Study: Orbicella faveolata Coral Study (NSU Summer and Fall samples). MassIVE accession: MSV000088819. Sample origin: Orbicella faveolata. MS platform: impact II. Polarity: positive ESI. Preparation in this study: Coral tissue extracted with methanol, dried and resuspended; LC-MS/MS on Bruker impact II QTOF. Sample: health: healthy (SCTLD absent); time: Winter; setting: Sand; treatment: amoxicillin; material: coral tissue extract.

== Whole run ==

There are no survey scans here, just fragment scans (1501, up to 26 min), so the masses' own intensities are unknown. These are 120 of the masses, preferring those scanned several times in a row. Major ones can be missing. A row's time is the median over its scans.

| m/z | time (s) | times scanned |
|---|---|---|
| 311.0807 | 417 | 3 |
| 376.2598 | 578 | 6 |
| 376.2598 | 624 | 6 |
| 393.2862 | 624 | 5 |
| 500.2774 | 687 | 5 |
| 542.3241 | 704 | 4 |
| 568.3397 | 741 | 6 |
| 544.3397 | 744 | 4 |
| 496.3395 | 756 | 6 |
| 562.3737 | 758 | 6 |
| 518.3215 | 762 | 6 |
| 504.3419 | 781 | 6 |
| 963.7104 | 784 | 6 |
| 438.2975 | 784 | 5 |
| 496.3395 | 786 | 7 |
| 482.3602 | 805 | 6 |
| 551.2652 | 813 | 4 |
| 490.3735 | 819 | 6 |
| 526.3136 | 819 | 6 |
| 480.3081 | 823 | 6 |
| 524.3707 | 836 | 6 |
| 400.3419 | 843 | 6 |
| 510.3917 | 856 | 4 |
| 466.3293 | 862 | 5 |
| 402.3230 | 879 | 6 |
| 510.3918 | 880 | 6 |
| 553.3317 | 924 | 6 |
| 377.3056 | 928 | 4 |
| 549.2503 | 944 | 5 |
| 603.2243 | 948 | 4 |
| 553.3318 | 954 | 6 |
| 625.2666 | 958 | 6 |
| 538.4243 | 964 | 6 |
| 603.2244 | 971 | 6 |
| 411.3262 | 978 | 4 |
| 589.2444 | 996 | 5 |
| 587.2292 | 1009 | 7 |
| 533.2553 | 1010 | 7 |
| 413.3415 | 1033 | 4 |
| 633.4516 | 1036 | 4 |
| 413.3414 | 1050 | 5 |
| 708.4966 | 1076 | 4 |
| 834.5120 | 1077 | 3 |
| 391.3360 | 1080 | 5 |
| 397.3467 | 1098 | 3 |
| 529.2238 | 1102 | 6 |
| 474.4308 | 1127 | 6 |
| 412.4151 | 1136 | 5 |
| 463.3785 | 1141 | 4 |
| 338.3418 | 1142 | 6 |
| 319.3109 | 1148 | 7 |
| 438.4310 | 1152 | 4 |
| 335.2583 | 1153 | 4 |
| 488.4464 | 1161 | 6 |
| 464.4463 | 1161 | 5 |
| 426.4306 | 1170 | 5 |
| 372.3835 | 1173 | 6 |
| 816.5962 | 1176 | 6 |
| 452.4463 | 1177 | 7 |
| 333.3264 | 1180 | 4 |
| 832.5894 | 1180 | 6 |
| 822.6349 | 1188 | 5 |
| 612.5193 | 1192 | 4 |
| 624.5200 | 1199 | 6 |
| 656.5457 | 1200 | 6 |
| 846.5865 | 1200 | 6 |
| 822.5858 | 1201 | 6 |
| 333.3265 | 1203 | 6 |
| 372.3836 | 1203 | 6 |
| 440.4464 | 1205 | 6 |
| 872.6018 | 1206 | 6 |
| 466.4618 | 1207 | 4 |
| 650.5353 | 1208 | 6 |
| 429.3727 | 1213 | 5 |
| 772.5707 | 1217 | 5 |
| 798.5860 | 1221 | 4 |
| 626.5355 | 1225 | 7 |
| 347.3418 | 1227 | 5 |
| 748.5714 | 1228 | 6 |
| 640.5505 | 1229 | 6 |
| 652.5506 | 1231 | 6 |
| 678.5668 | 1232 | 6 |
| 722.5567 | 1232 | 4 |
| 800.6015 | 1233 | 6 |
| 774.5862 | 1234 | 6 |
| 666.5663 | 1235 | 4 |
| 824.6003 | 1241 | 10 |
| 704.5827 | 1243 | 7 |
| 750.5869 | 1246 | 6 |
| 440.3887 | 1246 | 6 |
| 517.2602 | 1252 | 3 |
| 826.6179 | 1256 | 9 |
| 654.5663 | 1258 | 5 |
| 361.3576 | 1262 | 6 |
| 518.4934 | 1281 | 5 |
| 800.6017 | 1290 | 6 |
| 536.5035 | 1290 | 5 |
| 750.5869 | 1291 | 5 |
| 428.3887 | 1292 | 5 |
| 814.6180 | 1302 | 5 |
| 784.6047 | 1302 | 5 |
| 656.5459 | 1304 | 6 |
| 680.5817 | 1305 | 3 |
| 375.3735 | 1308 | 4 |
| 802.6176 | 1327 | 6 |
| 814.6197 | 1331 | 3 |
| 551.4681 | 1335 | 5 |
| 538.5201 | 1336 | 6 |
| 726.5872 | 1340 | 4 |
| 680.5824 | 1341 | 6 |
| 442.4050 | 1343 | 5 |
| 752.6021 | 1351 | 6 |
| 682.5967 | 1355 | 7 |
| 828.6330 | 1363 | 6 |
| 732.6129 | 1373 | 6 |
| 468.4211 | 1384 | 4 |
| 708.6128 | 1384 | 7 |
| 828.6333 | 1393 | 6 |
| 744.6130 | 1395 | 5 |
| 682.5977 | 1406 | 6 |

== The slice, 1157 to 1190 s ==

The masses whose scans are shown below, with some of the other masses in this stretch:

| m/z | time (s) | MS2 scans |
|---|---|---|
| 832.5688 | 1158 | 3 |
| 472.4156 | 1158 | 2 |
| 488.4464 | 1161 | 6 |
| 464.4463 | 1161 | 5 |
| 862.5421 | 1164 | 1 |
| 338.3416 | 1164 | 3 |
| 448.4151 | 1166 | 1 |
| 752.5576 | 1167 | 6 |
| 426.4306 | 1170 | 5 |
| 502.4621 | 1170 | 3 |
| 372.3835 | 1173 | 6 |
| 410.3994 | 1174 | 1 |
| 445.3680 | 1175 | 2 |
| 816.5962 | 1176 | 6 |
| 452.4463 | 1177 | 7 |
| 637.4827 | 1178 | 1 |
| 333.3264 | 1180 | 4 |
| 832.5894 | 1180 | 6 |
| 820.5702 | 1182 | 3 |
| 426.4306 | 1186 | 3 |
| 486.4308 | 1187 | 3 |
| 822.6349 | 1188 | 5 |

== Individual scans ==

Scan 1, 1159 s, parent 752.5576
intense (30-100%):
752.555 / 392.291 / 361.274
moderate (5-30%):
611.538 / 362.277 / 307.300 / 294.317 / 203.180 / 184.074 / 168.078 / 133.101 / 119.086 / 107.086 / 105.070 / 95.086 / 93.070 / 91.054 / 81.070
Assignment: Precursor ion composition C43H79NO7P+; no structure assigned.

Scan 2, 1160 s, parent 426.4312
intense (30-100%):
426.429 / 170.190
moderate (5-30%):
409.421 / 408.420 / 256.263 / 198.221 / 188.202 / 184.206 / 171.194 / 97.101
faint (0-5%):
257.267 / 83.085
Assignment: Assigned ions: 256.263 C16H34NO+, 170.190 C11H24N+. C27H56NO2+; most likely C27H55NO2 as [M+H]+. No structure assigned.

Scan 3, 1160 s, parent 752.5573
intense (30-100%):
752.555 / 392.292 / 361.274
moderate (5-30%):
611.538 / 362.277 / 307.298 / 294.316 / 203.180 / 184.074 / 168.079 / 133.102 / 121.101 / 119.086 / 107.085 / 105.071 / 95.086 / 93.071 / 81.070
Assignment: Formula only (level 4): ion C43H79NO7P+; adduct uncertain.

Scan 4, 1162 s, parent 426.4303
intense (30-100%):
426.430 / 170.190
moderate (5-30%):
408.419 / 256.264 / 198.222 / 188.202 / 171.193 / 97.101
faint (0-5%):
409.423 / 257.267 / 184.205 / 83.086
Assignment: C27H56NO2+; most likely C27H55NO2 as [M+H]+. No structure assigned.

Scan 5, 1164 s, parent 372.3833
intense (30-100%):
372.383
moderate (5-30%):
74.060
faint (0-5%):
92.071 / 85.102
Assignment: C23H50NO2+; most likely C23H49NO2 as [M+H]+. No structure assigned.

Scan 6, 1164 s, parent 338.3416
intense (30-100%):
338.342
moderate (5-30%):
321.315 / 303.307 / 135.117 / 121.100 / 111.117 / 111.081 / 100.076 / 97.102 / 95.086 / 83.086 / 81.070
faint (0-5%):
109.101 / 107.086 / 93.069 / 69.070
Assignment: Tentative: FA 22:1 amide (C22H43NO, [M+H]+). Class: fatty acid amide.

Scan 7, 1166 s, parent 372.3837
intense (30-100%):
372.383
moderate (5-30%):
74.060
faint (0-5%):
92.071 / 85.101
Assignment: C23H50NO2+; most likely C23H49NO2 as [M+H]+. No structure assigned.

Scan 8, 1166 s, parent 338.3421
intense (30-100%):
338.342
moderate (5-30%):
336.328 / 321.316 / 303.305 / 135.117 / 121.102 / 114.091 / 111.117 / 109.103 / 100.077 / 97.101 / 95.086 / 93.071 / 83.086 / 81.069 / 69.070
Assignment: Tentative: FA 22:1 amide (C22H43NO, [M+H]+). Class: fatty acid amide.

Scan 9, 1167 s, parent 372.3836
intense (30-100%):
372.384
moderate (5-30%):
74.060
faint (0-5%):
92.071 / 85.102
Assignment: C23H50NO2+; most likely C23H49NO2 as [M+H]+. No structure assigned.

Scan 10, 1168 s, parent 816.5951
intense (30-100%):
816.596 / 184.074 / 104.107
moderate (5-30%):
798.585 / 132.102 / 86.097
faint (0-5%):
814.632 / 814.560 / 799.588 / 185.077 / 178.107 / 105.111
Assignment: Peaks explained: 184.074 C5H15NO4P+, 104.107 C5H14NO+. [M+H]+ of PC O-40:8, C48H82NO7P (rule-based lipid annotation).

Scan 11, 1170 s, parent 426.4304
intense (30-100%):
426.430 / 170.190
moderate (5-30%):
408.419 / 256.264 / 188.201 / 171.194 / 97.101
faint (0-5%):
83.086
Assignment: C27H56NO2+; most likely C27H55NO2 as [M+H]+. No structure assigned.

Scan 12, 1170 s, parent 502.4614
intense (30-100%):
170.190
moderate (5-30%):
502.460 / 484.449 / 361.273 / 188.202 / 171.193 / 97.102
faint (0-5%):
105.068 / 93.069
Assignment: Fragments: 188.202 C11H26NO+, 170.190 C11H24N+, 97.102 C7H13+. Ion formula probably C33H60NO2+.

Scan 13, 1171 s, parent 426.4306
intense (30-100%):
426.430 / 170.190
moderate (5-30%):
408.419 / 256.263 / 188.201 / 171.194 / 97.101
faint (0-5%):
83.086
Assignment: C27H56NO2+; most likely C27H55NO2 as [M+H]+. No structure assigned.

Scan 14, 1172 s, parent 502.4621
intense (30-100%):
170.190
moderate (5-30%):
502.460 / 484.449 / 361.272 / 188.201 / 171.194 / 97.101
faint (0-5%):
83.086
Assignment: Ion formula probably C33H60NO2+.

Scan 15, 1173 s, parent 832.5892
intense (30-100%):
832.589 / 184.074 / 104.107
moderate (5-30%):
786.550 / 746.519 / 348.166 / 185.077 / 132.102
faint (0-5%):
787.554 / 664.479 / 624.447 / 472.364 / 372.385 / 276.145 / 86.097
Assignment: Assigned ions: 184.074 C5H15NO4P+, 132.102 C6H14NO2+, 104.107 C5H14NO+. PC 40:7, C48H82NO8P, [M+H]+; phosphatidylcholine by its class-specific fragments.

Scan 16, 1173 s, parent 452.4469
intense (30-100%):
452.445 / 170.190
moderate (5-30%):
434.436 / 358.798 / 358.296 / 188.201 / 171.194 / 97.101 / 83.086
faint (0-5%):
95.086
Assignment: Ion formula probably C29H58NO2+.

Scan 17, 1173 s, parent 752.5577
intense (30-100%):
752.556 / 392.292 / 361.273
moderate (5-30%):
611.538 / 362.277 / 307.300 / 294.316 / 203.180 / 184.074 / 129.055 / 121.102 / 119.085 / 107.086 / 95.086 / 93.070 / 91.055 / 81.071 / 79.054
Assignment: Composition C43H79NO7P+; not identified further. Likely class: Glycerophospholipids.

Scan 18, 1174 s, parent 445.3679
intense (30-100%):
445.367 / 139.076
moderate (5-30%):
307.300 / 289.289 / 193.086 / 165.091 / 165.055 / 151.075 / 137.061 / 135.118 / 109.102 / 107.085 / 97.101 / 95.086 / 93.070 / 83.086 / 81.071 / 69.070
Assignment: Composition C29H49O3+; not identified further.

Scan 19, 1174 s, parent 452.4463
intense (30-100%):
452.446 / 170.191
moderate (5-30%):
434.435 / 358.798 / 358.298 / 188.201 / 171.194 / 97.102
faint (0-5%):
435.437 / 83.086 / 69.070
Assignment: Ion formula probably C29H58NO2+.

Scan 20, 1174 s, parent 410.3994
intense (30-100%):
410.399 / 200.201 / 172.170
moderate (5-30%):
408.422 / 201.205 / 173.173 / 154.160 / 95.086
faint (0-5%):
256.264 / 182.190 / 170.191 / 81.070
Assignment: Fragments: 200.201 C12H26NO+, 172.170 C10H22NO+, 154.160 C10H20N+, 95.086 C7H11+. Level 4: C26H51NO2 | [M+H]+.

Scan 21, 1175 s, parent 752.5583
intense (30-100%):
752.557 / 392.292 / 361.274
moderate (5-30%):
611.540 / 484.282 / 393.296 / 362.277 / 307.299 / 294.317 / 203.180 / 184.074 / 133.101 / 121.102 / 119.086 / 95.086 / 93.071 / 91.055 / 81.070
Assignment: Fragment formulas: 392.292 C20H43NO4P+, 361.274 C23H37O3+. Composition C43H79NO7P+; not identified further. Likely class: Glycerophospholipids.

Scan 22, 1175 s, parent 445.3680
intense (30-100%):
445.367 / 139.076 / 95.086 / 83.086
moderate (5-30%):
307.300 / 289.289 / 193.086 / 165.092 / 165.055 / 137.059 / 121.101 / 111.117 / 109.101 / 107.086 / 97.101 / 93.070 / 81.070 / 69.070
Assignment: Composition C29H49O3+; not identified further.

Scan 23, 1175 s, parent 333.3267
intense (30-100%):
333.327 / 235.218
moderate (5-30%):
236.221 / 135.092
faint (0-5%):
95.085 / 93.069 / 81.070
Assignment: Assigned product ions: 235.218 C15H27N2+, 135.092 C8H11N2+, 93.069 C7H9+. Ion formula probably C22H41N2+.

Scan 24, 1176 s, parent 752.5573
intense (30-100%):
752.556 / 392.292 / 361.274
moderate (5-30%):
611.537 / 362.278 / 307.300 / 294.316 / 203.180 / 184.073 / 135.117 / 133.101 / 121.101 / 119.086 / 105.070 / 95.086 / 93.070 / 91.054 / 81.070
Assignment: Composition C43H79NO7P+; not identified further. Likely class: Glycerophospholipids.

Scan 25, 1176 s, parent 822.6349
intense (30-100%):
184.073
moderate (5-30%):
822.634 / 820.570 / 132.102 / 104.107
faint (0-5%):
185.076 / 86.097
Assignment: Lipid: PC O-40:5 (C48H88NO7P, [M+H]+).

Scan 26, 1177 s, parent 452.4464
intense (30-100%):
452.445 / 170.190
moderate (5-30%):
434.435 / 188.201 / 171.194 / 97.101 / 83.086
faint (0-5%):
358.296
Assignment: Ion formula probably C29H58NO2+.

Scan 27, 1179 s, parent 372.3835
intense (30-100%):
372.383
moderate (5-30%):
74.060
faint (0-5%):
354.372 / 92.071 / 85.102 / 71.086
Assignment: Fragments: 354.372 C23H48NO+, 92.071 C3H10NO2+, 85.102 C6H13+, 74.060 C3H8NO+, 71.086 C5H11+. C23H50NO2+; most likely C23H49NO2 as [M+H]+. No structure assigned.

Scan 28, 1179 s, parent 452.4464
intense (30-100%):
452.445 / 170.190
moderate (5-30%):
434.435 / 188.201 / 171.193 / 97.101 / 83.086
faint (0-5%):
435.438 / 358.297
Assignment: Assigned product ions: 434.435 C29H56NO+, 188.201 C11H26NO+, 170.190 C11H24N+. Ion formula probably C29H58NO2+.

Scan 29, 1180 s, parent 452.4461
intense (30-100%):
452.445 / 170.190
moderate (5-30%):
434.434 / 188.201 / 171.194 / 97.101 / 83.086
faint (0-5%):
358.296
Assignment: Ion formula probably C29H58NO2+.

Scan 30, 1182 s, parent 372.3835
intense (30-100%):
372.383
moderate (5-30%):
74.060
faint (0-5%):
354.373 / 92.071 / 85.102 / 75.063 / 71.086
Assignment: Assigned ions: 85.102 C6H13+, 74.060 C3H8NO+, 71.086 C5H11+. C23H50NO2+; most likely C23H49NO2 as [M+H]+. No structure assigned.

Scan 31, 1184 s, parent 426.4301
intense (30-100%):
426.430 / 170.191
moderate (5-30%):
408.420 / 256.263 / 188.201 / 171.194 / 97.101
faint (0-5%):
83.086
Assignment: C27H56NO2+; most likely C27H55NO2 as [M+H]+. No structure assigned.

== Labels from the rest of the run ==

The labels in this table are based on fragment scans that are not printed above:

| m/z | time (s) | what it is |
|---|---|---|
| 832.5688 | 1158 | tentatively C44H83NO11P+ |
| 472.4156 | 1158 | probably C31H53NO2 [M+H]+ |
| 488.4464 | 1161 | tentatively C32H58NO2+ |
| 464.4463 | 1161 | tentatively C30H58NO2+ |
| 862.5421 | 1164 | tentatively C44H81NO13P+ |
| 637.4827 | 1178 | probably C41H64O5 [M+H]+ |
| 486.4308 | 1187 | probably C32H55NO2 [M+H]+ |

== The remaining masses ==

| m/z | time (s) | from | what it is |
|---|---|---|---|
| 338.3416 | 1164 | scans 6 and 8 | tentatively FA 22:1 amide or an isomer, C22H43NO [M+H]+, usually a lab contaminant |
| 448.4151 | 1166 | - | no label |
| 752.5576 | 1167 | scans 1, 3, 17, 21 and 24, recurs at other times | C43H79NO7P+ (perhaps background, or a peak's tail) |
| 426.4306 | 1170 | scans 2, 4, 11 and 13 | probably C27H55NO2 [M+H]+ |
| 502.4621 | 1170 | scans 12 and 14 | tentatively C33H60NO2+ |
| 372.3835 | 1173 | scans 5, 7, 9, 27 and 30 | probably C23H49NO2 [M+H]+ |
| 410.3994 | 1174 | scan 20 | probably C26H51NO2 [M+H]+ |
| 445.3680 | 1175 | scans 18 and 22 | C29H49O3+ |
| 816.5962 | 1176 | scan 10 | PC O-40:8, C48H82NO7P [M+H]+ |
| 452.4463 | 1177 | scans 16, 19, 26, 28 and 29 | tentatively C29H58NO2+ |
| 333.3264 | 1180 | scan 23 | tentatively C22H41N2+ |
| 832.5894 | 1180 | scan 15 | PC 40:7, C48H82NO8P [M+H]+ |
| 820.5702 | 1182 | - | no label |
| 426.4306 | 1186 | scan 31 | probably C27H55NO2 [M+H]+ |
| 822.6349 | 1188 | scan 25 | PC O-40:5, C48H88NO7P [M+H]+ |